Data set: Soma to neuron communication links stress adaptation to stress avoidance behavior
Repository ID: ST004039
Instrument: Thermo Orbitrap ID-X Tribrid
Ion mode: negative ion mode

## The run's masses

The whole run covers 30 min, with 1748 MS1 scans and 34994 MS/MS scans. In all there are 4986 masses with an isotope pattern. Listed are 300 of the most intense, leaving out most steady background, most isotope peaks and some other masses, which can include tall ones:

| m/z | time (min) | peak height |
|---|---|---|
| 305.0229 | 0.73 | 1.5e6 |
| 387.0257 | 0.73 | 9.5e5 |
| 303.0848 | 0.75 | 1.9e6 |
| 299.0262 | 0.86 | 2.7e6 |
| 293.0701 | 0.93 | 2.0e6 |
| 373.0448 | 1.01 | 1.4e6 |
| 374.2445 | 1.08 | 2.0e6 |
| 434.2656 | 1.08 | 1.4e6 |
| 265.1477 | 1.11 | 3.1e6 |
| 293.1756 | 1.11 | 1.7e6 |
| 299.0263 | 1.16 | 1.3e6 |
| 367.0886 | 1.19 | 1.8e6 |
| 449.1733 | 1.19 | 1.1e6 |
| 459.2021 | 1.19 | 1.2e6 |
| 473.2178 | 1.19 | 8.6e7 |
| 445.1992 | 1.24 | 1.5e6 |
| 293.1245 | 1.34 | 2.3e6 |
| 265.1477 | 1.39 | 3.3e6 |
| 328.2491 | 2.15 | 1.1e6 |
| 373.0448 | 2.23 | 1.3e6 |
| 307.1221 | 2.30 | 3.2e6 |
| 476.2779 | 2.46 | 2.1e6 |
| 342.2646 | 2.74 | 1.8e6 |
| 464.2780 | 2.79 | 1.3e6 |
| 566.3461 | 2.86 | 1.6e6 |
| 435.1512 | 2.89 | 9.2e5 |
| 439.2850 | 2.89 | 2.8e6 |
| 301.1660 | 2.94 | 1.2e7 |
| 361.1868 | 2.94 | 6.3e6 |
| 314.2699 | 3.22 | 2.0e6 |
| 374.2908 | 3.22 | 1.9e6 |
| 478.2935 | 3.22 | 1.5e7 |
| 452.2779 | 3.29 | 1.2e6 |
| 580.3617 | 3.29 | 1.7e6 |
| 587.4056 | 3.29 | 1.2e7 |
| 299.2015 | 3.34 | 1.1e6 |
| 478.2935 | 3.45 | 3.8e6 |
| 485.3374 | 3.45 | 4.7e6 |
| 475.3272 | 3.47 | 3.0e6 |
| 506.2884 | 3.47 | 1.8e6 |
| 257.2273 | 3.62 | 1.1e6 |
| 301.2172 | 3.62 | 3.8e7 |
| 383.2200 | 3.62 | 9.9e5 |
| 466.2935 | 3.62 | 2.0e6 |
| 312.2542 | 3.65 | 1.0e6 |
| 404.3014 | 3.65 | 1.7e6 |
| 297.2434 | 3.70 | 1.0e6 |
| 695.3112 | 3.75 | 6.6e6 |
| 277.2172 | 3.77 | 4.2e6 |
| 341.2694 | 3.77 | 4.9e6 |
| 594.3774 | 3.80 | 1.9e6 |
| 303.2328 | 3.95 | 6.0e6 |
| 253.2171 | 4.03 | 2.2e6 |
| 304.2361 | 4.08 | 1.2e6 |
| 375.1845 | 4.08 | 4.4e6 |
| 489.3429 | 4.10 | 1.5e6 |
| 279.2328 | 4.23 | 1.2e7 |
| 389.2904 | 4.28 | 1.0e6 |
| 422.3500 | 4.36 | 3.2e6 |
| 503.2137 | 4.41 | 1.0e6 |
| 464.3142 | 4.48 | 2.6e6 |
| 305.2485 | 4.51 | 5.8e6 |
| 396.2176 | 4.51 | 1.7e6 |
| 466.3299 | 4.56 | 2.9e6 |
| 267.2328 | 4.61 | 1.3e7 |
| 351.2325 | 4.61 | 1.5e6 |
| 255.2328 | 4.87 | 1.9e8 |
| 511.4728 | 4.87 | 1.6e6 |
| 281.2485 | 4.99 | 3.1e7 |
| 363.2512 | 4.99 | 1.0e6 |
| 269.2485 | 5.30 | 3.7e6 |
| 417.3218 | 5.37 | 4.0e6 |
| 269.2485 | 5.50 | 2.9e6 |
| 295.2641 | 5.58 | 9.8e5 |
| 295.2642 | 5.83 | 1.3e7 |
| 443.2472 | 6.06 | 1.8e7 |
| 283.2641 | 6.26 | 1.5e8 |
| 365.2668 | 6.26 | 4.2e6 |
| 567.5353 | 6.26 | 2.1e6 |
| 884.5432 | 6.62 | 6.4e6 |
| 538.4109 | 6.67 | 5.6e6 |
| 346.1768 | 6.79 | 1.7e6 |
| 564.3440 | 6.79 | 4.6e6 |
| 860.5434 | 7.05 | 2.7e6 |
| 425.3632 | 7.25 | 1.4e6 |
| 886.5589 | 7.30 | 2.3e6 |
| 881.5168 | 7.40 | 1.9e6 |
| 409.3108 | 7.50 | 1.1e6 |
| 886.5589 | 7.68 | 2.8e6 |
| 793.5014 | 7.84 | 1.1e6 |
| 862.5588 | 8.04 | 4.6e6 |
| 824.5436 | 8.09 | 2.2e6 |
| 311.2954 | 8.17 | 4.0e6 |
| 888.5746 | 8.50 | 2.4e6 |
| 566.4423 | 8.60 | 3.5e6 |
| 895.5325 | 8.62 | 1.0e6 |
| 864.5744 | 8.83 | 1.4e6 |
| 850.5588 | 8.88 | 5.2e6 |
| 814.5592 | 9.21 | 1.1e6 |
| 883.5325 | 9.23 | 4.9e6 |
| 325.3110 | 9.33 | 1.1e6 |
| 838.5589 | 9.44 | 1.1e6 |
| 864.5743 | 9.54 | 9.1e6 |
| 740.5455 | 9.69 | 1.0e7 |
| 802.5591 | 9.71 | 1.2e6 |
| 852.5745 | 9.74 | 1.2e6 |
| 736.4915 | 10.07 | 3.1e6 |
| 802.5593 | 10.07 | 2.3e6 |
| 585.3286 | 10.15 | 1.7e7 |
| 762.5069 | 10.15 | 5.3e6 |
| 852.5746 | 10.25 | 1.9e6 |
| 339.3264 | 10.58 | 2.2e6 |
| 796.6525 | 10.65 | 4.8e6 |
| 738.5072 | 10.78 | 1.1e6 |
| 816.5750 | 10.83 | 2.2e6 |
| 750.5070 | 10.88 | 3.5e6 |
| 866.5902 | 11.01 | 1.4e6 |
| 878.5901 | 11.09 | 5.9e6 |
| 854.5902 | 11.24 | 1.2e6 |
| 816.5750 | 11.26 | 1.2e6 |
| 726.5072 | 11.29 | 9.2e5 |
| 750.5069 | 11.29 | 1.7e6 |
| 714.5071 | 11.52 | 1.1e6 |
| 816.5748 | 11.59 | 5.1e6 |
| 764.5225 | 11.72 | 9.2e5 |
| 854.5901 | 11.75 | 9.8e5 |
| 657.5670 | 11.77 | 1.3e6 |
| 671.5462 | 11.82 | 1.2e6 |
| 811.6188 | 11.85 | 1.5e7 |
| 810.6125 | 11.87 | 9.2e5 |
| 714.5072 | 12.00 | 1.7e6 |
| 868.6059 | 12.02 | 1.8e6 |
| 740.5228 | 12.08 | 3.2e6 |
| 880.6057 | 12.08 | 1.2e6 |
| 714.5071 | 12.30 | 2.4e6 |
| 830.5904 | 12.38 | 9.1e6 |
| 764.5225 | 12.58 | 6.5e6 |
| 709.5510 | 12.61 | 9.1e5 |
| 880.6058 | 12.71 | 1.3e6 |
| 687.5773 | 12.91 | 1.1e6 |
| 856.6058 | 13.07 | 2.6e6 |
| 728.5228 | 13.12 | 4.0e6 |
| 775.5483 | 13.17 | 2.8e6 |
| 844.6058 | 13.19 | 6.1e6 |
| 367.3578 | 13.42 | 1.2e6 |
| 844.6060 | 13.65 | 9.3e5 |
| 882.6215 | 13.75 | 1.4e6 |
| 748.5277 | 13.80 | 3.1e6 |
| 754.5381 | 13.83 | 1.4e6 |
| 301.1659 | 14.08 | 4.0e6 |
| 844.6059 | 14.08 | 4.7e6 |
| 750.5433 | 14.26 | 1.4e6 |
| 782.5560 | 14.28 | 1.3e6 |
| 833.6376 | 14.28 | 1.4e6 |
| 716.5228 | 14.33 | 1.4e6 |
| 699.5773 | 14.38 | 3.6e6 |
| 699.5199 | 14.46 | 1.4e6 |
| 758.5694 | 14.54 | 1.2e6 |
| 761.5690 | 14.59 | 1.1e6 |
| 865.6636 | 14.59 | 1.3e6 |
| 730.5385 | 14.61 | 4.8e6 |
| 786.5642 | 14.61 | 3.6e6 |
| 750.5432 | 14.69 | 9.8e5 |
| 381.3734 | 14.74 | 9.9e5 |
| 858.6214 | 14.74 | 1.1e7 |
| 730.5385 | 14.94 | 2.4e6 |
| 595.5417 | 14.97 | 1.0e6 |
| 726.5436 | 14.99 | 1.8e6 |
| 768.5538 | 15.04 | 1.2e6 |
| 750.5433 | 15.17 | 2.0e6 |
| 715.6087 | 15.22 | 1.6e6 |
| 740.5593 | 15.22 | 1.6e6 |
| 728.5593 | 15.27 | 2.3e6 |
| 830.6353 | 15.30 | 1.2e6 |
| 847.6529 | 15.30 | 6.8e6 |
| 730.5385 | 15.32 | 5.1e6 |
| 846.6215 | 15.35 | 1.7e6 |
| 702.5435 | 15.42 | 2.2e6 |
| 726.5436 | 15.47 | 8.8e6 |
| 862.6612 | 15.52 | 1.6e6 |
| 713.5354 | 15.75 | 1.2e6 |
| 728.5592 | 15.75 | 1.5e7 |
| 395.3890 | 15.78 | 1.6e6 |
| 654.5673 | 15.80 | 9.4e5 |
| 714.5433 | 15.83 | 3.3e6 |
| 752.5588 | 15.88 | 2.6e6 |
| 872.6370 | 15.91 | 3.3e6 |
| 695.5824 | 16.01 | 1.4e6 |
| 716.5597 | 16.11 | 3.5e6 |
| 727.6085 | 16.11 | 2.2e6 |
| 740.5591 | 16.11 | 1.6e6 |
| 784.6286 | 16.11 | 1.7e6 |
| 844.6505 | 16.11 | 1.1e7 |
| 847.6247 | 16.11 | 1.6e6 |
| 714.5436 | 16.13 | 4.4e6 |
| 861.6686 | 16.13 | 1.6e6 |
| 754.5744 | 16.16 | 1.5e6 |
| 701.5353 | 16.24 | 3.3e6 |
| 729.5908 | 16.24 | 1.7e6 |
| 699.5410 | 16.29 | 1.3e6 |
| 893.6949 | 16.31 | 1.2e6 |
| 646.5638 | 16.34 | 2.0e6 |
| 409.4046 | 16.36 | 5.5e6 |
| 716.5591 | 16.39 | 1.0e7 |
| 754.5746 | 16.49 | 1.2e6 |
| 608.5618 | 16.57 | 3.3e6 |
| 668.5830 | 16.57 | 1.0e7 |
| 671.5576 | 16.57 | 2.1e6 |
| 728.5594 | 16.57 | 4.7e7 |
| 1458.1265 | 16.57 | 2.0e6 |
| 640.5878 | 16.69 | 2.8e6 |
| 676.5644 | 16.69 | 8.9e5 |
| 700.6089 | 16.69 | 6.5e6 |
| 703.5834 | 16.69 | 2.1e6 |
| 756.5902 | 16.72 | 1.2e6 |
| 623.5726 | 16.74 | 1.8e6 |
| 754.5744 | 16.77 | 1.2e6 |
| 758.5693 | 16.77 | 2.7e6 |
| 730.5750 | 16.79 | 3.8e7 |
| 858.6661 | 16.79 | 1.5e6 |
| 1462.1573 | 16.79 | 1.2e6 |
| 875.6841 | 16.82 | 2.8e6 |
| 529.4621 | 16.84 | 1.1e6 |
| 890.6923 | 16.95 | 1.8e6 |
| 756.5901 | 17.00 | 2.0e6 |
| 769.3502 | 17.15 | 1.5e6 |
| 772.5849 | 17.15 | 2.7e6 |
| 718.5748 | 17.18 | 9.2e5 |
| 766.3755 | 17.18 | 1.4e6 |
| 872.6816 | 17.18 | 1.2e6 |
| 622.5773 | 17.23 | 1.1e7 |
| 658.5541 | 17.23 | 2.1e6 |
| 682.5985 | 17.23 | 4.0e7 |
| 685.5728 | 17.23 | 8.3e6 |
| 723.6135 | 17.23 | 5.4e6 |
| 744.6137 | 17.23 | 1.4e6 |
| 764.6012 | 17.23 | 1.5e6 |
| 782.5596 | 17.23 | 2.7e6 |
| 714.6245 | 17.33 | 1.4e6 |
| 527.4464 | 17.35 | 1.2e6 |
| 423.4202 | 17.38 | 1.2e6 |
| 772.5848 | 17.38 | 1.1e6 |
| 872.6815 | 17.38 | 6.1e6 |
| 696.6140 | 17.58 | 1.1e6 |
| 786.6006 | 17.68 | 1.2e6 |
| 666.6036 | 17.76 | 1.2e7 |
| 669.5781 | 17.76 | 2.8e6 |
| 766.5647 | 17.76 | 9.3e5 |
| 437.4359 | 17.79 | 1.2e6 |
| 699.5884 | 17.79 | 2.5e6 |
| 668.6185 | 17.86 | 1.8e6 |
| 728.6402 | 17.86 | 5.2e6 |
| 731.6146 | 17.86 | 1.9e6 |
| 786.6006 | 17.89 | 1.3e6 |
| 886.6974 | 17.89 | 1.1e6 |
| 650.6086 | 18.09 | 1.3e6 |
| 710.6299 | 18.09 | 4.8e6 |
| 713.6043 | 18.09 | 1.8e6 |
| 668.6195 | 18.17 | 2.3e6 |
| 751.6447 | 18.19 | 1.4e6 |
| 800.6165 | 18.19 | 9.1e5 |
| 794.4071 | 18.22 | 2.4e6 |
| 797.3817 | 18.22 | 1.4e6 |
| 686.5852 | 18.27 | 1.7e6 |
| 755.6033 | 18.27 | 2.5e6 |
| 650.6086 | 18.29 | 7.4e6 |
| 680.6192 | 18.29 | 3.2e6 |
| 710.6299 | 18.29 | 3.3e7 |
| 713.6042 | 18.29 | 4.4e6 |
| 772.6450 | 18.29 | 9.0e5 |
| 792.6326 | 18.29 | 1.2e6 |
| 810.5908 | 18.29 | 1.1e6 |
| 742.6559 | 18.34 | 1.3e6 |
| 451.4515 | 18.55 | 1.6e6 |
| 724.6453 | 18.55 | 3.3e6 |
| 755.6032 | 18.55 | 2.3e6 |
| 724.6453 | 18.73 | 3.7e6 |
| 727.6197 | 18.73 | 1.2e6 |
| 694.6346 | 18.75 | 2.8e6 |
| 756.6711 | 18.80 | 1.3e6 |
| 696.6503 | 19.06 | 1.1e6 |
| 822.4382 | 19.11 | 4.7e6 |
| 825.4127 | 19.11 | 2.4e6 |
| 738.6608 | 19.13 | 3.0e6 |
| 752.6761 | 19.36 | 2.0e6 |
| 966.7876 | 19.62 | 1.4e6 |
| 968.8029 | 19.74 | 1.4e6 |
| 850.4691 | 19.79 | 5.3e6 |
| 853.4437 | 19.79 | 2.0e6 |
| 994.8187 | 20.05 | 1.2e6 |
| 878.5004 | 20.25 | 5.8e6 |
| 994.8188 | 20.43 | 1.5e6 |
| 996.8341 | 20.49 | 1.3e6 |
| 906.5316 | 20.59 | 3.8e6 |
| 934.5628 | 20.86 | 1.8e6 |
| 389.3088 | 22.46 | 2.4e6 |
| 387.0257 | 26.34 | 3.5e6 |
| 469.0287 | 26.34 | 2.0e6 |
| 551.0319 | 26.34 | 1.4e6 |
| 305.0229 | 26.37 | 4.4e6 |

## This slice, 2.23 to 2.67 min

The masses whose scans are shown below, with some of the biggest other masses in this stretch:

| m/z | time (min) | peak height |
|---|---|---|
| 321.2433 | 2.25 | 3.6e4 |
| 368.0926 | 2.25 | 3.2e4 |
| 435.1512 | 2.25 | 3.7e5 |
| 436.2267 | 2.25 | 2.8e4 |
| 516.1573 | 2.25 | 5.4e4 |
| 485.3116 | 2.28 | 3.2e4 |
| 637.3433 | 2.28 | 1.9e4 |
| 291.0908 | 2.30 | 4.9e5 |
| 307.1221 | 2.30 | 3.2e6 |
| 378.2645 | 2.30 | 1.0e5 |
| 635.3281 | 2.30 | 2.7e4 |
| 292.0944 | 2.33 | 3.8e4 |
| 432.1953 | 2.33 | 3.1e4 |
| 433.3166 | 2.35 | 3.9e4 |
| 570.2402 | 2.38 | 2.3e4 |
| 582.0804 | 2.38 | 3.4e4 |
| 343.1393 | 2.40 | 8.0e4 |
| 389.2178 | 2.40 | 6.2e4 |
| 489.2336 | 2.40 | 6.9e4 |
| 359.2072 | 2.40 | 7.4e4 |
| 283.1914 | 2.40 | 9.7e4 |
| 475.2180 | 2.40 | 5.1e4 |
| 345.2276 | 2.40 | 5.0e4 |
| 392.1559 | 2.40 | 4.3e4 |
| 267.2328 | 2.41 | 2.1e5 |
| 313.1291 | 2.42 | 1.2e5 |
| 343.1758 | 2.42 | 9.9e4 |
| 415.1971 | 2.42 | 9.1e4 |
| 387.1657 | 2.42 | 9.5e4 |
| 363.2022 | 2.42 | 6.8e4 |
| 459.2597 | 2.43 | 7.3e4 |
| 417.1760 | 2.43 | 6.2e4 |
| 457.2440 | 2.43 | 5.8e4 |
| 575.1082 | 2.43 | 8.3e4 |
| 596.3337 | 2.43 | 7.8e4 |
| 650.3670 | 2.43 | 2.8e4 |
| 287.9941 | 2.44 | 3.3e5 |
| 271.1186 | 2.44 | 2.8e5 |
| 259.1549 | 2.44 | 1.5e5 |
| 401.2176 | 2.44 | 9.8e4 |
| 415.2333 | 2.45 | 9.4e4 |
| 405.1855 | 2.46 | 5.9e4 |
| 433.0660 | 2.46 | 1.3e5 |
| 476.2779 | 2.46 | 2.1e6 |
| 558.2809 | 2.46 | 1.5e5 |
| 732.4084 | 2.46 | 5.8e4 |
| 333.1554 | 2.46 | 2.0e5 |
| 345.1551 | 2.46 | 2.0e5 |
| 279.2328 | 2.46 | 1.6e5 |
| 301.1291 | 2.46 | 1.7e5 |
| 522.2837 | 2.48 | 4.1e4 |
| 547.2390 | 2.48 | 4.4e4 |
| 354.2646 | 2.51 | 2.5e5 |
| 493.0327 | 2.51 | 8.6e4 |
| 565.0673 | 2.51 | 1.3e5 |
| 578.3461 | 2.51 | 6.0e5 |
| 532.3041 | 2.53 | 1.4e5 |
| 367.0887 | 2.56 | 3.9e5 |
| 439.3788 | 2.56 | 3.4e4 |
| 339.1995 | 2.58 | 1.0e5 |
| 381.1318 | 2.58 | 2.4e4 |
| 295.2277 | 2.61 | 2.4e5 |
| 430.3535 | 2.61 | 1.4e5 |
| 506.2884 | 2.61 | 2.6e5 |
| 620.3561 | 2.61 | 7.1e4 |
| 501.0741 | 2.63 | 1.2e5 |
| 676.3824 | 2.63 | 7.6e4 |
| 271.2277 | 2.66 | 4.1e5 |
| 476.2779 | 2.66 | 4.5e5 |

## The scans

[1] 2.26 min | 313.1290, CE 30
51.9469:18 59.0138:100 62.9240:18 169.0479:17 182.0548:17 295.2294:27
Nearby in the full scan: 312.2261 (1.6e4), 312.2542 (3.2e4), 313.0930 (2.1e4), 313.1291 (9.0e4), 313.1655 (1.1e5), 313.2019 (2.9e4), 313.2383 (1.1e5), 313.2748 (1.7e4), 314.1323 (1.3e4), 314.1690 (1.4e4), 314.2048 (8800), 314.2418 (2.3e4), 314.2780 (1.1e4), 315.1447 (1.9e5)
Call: Best ion formula, uncertain: C15H21O7-. A better scan would help confirm this. The spectrum may be mixed.
Annotated peaks: m/z 59.0138 C2H3O2-

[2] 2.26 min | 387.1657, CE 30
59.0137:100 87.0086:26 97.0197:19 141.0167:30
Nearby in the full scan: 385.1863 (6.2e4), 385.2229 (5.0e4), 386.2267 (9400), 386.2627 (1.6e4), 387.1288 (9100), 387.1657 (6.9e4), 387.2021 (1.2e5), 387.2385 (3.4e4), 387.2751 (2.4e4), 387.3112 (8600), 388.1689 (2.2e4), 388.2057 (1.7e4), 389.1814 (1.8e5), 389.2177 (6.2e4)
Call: Best ion formula, uncertain: C18H27O9-. The spectrum may be mixed.
Annotated peaks: m/z 87.0086 C3H3O3- | m/z 59.0137 C2H3O2-

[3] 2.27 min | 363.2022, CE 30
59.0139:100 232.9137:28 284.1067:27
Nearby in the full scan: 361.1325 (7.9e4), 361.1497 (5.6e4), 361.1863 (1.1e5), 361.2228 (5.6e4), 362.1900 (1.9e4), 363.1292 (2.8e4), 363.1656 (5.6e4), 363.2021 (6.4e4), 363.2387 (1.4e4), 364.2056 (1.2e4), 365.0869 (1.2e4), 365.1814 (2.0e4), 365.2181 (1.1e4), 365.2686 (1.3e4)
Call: Best ion formula, uncertain: C17H31O8-. The spectrum may be mixed.
Annotated peaks: m/z 59.0139 C2H3O2-

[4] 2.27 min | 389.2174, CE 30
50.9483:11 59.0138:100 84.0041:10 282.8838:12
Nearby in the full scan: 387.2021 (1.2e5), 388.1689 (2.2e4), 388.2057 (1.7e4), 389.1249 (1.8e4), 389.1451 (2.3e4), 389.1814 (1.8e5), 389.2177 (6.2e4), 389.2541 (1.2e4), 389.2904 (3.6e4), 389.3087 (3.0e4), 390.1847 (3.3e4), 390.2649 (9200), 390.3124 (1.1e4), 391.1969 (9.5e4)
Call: Best ion formula, uncertain: C19H33O8-. The spectrum may be mixed.
Annotated peaks: m/z 59.0138 C2H3O2-

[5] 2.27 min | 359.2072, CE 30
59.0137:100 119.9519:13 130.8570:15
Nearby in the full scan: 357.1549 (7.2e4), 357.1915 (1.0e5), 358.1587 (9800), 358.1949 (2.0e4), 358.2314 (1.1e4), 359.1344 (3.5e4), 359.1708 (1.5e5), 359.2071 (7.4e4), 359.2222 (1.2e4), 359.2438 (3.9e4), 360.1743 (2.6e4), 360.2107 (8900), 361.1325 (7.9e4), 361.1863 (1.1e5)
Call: Best ion formula, uncertain: C18H31O7-. The spectrum may be mixed.
Annotated peaks: m/z 59.0137 C2H3O2-

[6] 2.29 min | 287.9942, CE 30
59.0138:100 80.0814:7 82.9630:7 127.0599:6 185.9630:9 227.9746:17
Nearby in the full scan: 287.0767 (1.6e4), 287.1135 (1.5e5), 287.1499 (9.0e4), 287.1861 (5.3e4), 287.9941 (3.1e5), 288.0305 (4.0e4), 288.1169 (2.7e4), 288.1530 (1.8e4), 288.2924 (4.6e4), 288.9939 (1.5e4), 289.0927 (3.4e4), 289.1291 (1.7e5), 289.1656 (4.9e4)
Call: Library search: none. Formula candidates: C8H8N3O5P2-, score 0.36.

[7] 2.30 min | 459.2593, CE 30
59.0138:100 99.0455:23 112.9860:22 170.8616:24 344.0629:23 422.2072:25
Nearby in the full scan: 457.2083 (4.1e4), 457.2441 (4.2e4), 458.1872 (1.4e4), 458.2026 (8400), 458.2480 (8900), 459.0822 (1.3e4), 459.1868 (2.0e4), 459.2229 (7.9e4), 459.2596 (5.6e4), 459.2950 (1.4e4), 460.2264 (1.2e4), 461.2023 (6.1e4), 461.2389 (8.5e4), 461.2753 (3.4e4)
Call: Best ion formula, uncertain: C23H39O9-. The spectrum may be mixed.
Annotated peaks: m/z 99.0455 C5H7O2- | m/z 59.0138 C2H3O2-

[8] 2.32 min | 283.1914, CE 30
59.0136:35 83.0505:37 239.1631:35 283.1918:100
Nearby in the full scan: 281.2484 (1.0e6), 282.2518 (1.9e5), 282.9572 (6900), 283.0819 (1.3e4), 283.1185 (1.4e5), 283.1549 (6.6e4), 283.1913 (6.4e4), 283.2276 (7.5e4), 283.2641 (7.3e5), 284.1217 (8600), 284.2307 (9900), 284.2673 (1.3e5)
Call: Ion formula C16H27O4-; adduct and structure open.
Annotated peaks: m/z 283.1918 precursor | m/z 83.0505 C5H7O- | m/z 59.0136 C2H3O2-

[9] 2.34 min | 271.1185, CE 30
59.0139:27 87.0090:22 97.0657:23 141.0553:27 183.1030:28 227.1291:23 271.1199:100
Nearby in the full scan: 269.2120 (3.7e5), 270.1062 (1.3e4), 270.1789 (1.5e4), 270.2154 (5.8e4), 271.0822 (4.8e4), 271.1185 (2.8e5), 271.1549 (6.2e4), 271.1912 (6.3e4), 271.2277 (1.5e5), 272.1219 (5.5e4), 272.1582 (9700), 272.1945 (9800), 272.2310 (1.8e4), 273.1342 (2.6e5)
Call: Ion formula C13H19O6-; adduct and structure open.
Annotated peaks: m/z 271.1199 precursor | m/z 227.1291 C12H19O4- (loss of CO2) | m/z 183.1030 C10H15O3- (loss of C3H4O3) | m/z 141.0553 C7H9O3- | m/z 97.0657 C6H9O- | m/z 87.0090 C3H3O3- | m/z 59.0139 C2H3O2-

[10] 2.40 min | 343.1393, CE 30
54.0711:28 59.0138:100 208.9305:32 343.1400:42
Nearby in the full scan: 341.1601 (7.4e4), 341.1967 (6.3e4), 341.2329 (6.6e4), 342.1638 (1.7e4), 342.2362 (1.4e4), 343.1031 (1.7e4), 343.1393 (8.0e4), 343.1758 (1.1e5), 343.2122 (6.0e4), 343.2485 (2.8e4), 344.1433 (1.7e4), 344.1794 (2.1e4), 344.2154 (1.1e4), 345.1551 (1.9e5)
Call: Best ion formula, uncertain: C16H23O8-. The spectrum may be mixed.
Annotated peaks: m/z 343.1400 precursor | m/z 59.0138 C2H3O2-

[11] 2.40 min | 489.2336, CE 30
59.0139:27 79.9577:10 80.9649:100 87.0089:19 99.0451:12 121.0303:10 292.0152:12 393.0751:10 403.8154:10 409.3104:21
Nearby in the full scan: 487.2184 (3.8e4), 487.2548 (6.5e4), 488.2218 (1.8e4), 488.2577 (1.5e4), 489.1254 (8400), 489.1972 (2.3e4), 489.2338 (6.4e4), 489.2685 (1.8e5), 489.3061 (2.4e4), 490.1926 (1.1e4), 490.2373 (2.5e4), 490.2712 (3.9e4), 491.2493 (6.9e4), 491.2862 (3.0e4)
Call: Best ion formula, uncertain: C23H37O11-. A better scan would help confirm this. The spectrum may be mixed.

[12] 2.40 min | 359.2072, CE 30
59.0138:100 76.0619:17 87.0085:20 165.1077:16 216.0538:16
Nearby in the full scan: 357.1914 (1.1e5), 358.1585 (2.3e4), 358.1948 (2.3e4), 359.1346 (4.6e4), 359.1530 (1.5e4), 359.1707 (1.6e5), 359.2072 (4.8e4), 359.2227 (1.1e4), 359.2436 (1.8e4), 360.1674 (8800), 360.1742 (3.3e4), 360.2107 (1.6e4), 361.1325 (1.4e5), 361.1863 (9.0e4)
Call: Best ion formula, uncertain: C18H31O7-. The spectrum may be mixed.
Annotated peaks: m/z 87.0085 C3H3O3- | m/z 59.0138 C2H3O2-

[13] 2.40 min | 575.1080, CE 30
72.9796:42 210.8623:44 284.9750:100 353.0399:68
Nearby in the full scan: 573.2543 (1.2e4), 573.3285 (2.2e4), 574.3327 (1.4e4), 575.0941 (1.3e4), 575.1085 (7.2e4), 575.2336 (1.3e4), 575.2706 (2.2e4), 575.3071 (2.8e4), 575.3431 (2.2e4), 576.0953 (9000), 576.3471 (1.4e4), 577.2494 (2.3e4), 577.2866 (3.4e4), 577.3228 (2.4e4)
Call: Reads as inorganic or metal-containing ion. The spectrum may be mixed.

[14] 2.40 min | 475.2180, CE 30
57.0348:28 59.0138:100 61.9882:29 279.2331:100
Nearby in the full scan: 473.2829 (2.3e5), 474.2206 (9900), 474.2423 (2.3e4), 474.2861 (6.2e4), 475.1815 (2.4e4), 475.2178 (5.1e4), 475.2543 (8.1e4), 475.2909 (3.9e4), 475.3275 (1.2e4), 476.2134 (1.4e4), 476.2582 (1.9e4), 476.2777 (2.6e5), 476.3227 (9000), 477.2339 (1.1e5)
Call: Best ion formula, uncertain: C22H35O11-. Another ion of the same compound would help confirm this. The spectrum may be mixed.
Annotated peaks: m/z 279.2331 C18H31O2- | m/z 59.0138 C2H3O2- | m/z 57.0348 C3H5O-

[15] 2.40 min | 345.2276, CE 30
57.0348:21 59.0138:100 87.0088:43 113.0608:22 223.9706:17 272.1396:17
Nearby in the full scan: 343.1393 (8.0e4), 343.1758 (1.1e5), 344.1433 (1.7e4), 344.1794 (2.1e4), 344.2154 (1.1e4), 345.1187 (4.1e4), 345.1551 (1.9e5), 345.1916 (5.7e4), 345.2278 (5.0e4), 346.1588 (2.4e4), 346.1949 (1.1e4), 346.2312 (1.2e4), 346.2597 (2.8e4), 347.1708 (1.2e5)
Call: Best ion formula, uncertain: C18H33O6-. The spectrum may be mixed.
Annotated peaks: m/z 113.0608 C6H9O2- | m/z 87.0088 C3H3O3- | m/z 59.0138 C2H3O2- | m/z 57.0348 C3H5O-

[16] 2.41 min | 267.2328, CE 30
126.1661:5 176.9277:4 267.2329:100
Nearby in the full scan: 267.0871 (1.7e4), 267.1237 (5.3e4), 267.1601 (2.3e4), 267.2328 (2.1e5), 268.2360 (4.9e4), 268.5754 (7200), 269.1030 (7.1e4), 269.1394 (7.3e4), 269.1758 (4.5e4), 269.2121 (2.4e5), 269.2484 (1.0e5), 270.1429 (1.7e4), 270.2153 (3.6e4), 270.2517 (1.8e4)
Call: Ion formula C17H31O2-; adduct and structure open. A better scan would help confirm this.

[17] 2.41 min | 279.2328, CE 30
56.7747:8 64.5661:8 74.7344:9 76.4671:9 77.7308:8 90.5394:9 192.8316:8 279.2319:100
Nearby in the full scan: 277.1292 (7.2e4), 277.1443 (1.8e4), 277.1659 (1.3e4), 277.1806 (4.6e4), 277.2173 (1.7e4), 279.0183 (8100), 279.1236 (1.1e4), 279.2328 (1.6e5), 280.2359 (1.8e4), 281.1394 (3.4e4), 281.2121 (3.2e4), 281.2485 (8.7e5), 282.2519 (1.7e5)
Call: Best ion formula, uncertain: C18H31O2-. A better scan would help confirm this.

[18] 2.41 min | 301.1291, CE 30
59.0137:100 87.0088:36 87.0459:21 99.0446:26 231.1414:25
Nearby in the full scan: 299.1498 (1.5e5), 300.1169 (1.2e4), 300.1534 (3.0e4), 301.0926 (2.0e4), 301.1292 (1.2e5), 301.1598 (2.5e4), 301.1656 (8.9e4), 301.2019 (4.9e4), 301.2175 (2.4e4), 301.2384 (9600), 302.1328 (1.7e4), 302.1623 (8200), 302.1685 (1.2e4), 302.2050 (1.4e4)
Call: Ion formula C14H21O7-; adduct and structure open. A better scan would help confirm this. The spectrum may be mixed.
Annotated peaks: m/z 99.0446 C5H7O2- | m/z 87.0459 C4H7O2- | m/z 87.0088 C3H3O3- | m/z 59.0137 C2H3O2-

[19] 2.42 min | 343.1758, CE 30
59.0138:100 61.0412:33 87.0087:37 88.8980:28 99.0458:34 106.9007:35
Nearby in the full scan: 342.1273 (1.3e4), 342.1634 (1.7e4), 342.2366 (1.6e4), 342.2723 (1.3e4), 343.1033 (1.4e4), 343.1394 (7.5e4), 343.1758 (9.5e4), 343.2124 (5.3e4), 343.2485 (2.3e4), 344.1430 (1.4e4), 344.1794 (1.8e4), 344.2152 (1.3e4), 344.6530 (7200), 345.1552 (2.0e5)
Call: Best ion formula, uncertain: C17H27O7-. The spectrum may be mixed.
Annotated peaks: m/z 99.0458 C5H7O2- | m/z 87.0087 C3H3O3- | m/z 59.0138 C2H3O2-

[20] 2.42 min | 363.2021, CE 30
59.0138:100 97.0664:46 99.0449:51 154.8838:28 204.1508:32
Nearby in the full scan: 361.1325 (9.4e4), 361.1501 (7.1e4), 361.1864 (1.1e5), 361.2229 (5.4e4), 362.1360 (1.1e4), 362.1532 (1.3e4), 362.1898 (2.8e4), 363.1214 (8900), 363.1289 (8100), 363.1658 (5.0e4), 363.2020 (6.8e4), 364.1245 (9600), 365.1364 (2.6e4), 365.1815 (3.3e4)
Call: Best ion formula, uncertain: C17H31O8-.
Annotated peaks: m/z 99.0449 C5H7O2- | m/z 97.0664 C6H9O- | m/z 59.0138 C2H3O2-

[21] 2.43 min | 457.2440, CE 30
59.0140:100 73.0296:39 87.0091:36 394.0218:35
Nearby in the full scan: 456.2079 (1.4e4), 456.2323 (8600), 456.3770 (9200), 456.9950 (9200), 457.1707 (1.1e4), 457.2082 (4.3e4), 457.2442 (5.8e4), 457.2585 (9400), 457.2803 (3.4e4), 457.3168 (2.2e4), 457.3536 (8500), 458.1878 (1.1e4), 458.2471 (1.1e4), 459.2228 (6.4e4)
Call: Ion formula C23H37O9-; adduct and structure open.
Annotated peaks: m/z 87.0091 C3H3O3- | m/z 73.0296 C3H5O2- | m/z 59.0140 C2H3O2-

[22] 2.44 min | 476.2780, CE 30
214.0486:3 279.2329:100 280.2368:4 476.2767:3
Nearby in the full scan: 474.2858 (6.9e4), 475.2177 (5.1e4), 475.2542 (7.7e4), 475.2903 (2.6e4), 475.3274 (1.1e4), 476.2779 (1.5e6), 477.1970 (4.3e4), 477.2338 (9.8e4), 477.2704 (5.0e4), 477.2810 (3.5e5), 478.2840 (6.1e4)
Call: Likely formula C23H44NO7P ([M-H]-, ion C23H43NO7P-). Class: Glycerophospholipids.
Annotated peaks: m/z 476.2767 precursor | m/z 279.2329 C18H31O2-

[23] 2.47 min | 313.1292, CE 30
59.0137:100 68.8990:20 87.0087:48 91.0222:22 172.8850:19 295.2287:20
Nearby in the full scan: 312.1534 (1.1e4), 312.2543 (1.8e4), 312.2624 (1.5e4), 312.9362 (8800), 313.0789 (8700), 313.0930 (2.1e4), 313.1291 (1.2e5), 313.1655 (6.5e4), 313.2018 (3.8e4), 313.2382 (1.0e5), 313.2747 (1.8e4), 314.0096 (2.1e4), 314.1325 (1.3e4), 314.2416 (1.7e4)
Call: Ion formula C15H21O7-; adduct and structure open. A better scan would help confirm this. The spectrum may be mixed.
Annotated peaks: m/z 87.0087 C3H3O3- | m/z 59.0137 C2H3O2-

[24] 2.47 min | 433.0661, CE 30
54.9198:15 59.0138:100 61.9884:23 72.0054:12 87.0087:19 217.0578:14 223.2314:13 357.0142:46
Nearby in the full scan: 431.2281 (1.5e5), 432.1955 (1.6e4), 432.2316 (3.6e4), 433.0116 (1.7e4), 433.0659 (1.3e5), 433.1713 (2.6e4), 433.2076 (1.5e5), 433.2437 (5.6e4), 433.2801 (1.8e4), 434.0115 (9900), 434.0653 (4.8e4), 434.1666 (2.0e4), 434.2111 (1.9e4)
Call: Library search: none. No formula scored well. The spectrum may be mixed.

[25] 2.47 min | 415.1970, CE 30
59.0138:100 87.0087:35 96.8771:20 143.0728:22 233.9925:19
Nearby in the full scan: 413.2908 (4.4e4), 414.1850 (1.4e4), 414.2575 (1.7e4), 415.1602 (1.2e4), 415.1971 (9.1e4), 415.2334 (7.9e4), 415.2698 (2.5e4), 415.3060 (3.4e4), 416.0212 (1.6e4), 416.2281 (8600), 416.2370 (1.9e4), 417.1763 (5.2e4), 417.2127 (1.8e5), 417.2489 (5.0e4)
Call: Best ion formula, uncertain: C20H31O9-. The spectrum may be mixed.
Annotated peaks: m/z 87.0087 C3H3O3- | m/z 59.0138 C2H3O2-

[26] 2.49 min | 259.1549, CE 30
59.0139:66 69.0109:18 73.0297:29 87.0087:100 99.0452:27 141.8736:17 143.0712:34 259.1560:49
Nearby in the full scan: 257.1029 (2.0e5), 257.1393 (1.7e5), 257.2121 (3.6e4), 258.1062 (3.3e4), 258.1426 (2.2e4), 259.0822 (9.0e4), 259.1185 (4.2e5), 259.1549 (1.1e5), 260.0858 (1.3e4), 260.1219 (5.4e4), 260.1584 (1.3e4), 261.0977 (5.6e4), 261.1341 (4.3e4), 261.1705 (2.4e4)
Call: Ion formula C13H23O5-; adduct and structure open.
Annotated peaks: m/z 259.1560 precursor | m/z 143.0712 C7H11O3- | m/z 99.0452 C5H7O2- | m/z 87.0087 C3H3O3- | m/z 73.0297 C3H5O2- | m/z 59.0139 C2H3O2-

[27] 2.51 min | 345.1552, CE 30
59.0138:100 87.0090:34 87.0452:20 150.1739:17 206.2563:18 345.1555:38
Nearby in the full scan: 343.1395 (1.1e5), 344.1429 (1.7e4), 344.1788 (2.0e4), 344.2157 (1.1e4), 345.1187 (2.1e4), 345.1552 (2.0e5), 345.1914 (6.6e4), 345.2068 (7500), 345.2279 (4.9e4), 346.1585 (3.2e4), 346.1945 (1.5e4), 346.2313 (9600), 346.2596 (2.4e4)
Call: Ion formula C16H25O8-; adduct and structure open.
Annotated peaks: m/z 345.1555 precursor | m/z 87.0452 C4H7O2- | m/z 87.0090 C3H3O3- | m/z 59.0138 C2H3O2-

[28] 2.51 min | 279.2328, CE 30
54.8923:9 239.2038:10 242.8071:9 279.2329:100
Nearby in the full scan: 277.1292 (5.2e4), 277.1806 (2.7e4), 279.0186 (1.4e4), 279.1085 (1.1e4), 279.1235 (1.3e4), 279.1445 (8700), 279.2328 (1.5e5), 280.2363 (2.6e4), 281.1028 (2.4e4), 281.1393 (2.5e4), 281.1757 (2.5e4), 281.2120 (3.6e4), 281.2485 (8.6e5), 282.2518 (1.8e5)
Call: Best ion formula, uncertain: C18H31O2-. A better scan would help confirm this.

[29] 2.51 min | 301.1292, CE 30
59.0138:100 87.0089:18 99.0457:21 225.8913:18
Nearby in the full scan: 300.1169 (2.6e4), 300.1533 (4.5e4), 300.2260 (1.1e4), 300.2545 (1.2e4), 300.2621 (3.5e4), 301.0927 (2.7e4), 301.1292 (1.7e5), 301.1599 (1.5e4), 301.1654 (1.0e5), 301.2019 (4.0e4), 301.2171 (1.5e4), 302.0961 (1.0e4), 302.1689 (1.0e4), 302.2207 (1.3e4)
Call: Best ion formula, uncertain: C14H21O7-. The spectrum may be mixed.
Annotated peaks: m/z 99.0457 C5H7O2- | m/z 87.0089 C3H3O3- | m/z 59.0138 C2H3O2-

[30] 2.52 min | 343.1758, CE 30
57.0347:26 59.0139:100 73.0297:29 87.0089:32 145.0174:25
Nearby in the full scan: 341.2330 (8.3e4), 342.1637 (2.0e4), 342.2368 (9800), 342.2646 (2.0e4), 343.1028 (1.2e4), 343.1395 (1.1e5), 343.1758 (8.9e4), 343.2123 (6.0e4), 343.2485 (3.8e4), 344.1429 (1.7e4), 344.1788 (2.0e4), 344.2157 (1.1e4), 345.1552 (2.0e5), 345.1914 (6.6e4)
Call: Ion formula C17H27O7-; adduct and structure open.
Annotated peaks: m/z 87.0089 C3H3O3- | m/z 73.0297 C3H5O2- | m/z 59.0139 C2H3O2- | m/z 57.0347 C3H5O-

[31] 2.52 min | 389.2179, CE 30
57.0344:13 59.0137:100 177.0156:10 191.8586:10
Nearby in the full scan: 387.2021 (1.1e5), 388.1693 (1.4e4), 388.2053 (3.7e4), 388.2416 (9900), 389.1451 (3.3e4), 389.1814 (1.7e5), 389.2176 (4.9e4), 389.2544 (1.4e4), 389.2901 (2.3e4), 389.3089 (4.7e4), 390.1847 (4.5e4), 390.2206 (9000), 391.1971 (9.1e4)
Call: Best ion formula, uncertain: C19H33O8-. The spectrum may be mixed.
Annotated peaks: m/z 59.0137 C2H3O2- | m/z 57.0344 C3H5O-

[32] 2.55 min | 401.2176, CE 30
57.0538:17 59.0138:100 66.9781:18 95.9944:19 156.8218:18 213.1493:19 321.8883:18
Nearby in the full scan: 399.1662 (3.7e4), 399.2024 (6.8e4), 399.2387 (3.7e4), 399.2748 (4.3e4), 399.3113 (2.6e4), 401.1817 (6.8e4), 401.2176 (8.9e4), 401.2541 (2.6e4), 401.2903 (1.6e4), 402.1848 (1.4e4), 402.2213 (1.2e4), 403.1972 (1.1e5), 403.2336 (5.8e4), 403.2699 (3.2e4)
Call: Ion formula C20H33O8-; adduct and structure open.
Annotated peaks: m/z 213.1493 C12H21O3- | m/z 59.0138 C2H3O2-

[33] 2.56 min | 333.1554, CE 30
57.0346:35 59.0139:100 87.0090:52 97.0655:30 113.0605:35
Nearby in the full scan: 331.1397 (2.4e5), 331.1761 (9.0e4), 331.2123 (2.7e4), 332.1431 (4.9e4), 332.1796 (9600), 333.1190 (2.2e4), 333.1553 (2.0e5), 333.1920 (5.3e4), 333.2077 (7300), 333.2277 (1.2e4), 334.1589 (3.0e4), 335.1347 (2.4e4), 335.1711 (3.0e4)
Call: Ion formula C15H25O8-; adduct and structure open.
Annotated peaks: m/z 113.0605 C6H9O2- | m/z 97.0655 C6H9O- | m/z 87.0090 C3H3O3- | m/z 59.0139 C2H3O2- | m/z 57.0346 C3H5O-

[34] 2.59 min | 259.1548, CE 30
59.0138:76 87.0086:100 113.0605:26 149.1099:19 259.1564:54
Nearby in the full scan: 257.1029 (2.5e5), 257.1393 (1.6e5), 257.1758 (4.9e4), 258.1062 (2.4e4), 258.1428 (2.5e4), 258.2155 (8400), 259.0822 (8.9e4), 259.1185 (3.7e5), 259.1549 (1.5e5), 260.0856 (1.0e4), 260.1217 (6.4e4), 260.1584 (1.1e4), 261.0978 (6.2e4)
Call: Ion formula C13H23O5-; adduct and structure open.
Annotated peaks: m/z 259.1564 precursor | m/z 113.0605 C6H9O2- | m/z 87.0086 C3H3O3- | m/z 59.0138 C2H3O2-

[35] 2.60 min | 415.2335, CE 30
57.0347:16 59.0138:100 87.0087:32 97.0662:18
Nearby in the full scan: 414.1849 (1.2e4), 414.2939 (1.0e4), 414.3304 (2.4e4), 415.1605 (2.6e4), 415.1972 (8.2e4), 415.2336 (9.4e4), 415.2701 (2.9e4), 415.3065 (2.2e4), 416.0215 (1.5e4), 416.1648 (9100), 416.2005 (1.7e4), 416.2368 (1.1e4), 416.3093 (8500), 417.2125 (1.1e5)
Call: Ion formula C21H35O8-; adduct and structure open.
Annotated peaks: m/z 97.0662 C6H9O- | m/z 87.0087 C3H3O3- | m/z 59.0138 C2H3O2- | m/z 57.0347 C3H5O-

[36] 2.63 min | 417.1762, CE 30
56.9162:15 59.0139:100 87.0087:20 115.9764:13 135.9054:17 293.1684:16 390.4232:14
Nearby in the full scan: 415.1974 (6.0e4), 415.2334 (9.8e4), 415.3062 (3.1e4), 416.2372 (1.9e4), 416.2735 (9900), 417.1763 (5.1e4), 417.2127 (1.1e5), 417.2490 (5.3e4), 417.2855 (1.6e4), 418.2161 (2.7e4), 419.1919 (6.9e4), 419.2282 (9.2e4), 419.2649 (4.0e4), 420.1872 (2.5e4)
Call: Best ion formula, uncertain: C19H29O10-. The spectrum may be mixed.
Annotated peaks: m/z 87.0087 C3H3O3- | m/z 59.0139 C2H3O2-

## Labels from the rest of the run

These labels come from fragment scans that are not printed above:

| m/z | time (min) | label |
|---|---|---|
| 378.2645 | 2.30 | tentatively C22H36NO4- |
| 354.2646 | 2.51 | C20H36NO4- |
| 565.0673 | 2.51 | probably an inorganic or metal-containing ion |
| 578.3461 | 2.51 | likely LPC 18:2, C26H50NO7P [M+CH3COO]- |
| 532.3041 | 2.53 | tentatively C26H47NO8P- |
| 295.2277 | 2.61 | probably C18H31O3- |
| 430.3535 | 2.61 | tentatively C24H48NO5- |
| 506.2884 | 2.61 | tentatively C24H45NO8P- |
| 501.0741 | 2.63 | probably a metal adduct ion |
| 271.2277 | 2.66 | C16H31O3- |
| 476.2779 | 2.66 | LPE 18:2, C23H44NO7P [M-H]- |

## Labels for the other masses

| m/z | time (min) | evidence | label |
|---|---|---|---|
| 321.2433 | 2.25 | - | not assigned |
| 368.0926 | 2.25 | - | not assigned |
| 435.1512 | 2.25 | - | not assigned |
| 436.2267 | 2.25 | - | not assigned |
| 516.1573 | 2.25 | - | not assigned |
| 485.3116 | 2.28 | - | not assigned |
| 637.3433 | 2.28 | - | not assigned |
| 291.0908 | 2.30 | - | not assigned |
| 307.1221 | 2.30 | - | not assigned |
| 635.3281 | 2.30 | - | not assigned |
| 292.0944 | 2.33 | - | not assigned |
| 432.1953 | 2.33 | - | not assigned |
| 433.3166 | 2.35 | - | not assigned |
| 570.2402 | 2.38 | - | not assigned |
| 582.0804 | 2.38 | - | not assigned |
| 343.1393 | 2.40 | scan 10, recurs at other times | tentatively C16H23O8- (the spectrum may be mixed) (perhaps background, or a peak's tail) |
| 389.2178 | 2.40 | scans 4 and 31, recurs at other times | tentatively C19H33O8- (the spectrum may be mixed) (perhaps background, or a peak's tail) |
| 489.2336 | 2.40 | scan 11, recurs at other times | tentatively C23H37O11- (the spectrum may be mixed) (perhaps background, or a peak's tail) |
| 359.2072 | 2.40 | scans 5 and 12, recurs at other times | tentatively C18H31O7- (the spectrum may be mixed) (perhaps background, or a peak's tail) |
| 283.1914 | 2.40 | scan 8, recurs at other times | C16H27O4- (perhaps background, or a peak's tail) |
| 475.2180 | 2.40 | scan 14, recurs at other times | tentatively C22H35O11- (the spectrum may be mixed) (perhaps background, or a peak's tail) |
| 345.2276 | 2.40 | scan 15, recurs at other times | tentatively C18H33O6- (the spectrum may be mixed) (perhaps background, or a peak's tail) |
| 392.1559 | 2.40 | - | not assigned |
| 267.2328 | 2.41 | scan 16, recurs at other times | probably C17H31O2- (perhaps background, or a peak's tail) |
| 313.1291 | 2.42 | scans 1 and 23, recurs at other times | tentatively C15H21O7- (the spectrum may be mixed) (perhaps background, or a peak's tail) |
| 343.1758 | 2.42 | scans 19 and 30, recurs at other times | tentatively C17H27O7- (the spectrum may be mixed) (perhaps background, or a peak's tail) |
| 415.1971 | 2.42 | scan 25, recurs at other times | tentatively C20H31O9- (the spectrum may be mixed) (perhaps background, or a peak's tail) |
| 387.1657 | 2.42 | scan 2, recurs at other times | tentatively C18H27O9- (the spectrum may be mixed) (perhaps background, or a peak's tail) |
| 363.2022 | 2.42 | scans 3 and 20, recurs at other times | tentatively C17H31O8- (the spectrum may be mixed) (perhaps background, or a peak's tail) |
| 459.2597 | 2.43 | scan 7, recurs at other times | tentatively C23H39O9- (the spectrum may be mixed) (perhaps background, or a peak's tail) |
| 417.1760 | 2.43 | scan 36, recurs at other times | tentatively C19H29O10- (the spectrum may be mixed) (perhaps background, or a peak's tail) |
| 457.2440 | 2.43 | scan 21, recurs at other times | C23H37O9- (perhaps background, or a peak's tail) |
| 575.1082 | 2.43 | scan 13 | probably an inorganic or metal-containing ion |
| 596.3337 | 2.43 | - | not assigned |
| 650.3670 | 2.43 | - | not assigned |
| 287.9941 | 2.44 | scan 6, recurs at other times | not assigned (perhaps background, or a peak's tail) |
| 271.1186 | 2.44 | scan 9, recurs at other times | C13H19O6- (perhaps background, or a peak's tail) |
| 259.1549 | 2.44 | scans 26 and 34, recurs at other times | C13H23O5- (perhaps background, or a peak's tail) |
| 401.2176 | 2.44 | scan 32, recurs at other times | C20H33O8- (perhaps background, or a peak's tail) |
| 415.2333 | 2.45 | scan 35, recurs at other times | C21H35O8- (perhaps background, or a peak's tail) |
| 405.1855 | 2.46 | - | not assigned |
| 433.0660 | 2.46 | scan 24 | not assigned |
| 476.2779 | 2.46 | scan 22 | probably C23H44NO7P [M-H]- |
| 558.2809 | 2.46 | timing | probably [M-H+CH3COONa]- of the molecule that gives 476.2779 (C23H44NO7P) |
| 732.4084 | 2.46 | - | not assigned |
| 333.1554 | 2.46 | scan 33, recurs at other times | C15H25O8- (perhaps background, or a peak's tail) |
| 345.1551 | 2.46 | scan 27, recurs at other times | C16H25O8- (perhaps background, or a peak's tail) |
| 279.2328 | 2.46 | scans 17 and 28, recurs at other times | tentatively C18H31O2- (perhaps background, or a peak's tail) |
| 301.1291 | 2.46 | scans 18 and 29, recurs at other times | probably C14H21O7- (the spectrum may be mixed) (perhaps background, or a peak's tail) |
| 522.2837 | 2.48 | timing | probably [M+HCOO]- of the molecule that gives 476.2779 (C23H44NO7P) |
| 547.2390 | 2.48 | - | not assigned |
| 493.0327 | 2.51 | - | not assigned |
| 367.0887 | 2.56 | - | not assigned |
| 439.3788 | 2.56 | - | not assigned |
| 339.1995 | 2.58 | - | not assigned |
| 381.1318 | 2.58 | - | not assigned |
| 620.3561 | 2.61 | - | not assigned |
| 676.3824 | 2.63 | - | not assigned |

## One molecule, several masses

- At 2.46 min, 3 masses probably come from one molecule, C23H44NO7P: 476.2779 [M-H]-, 522.2837 [M+HCOO]- and 558.2809 [M-H+CH3COONa]-.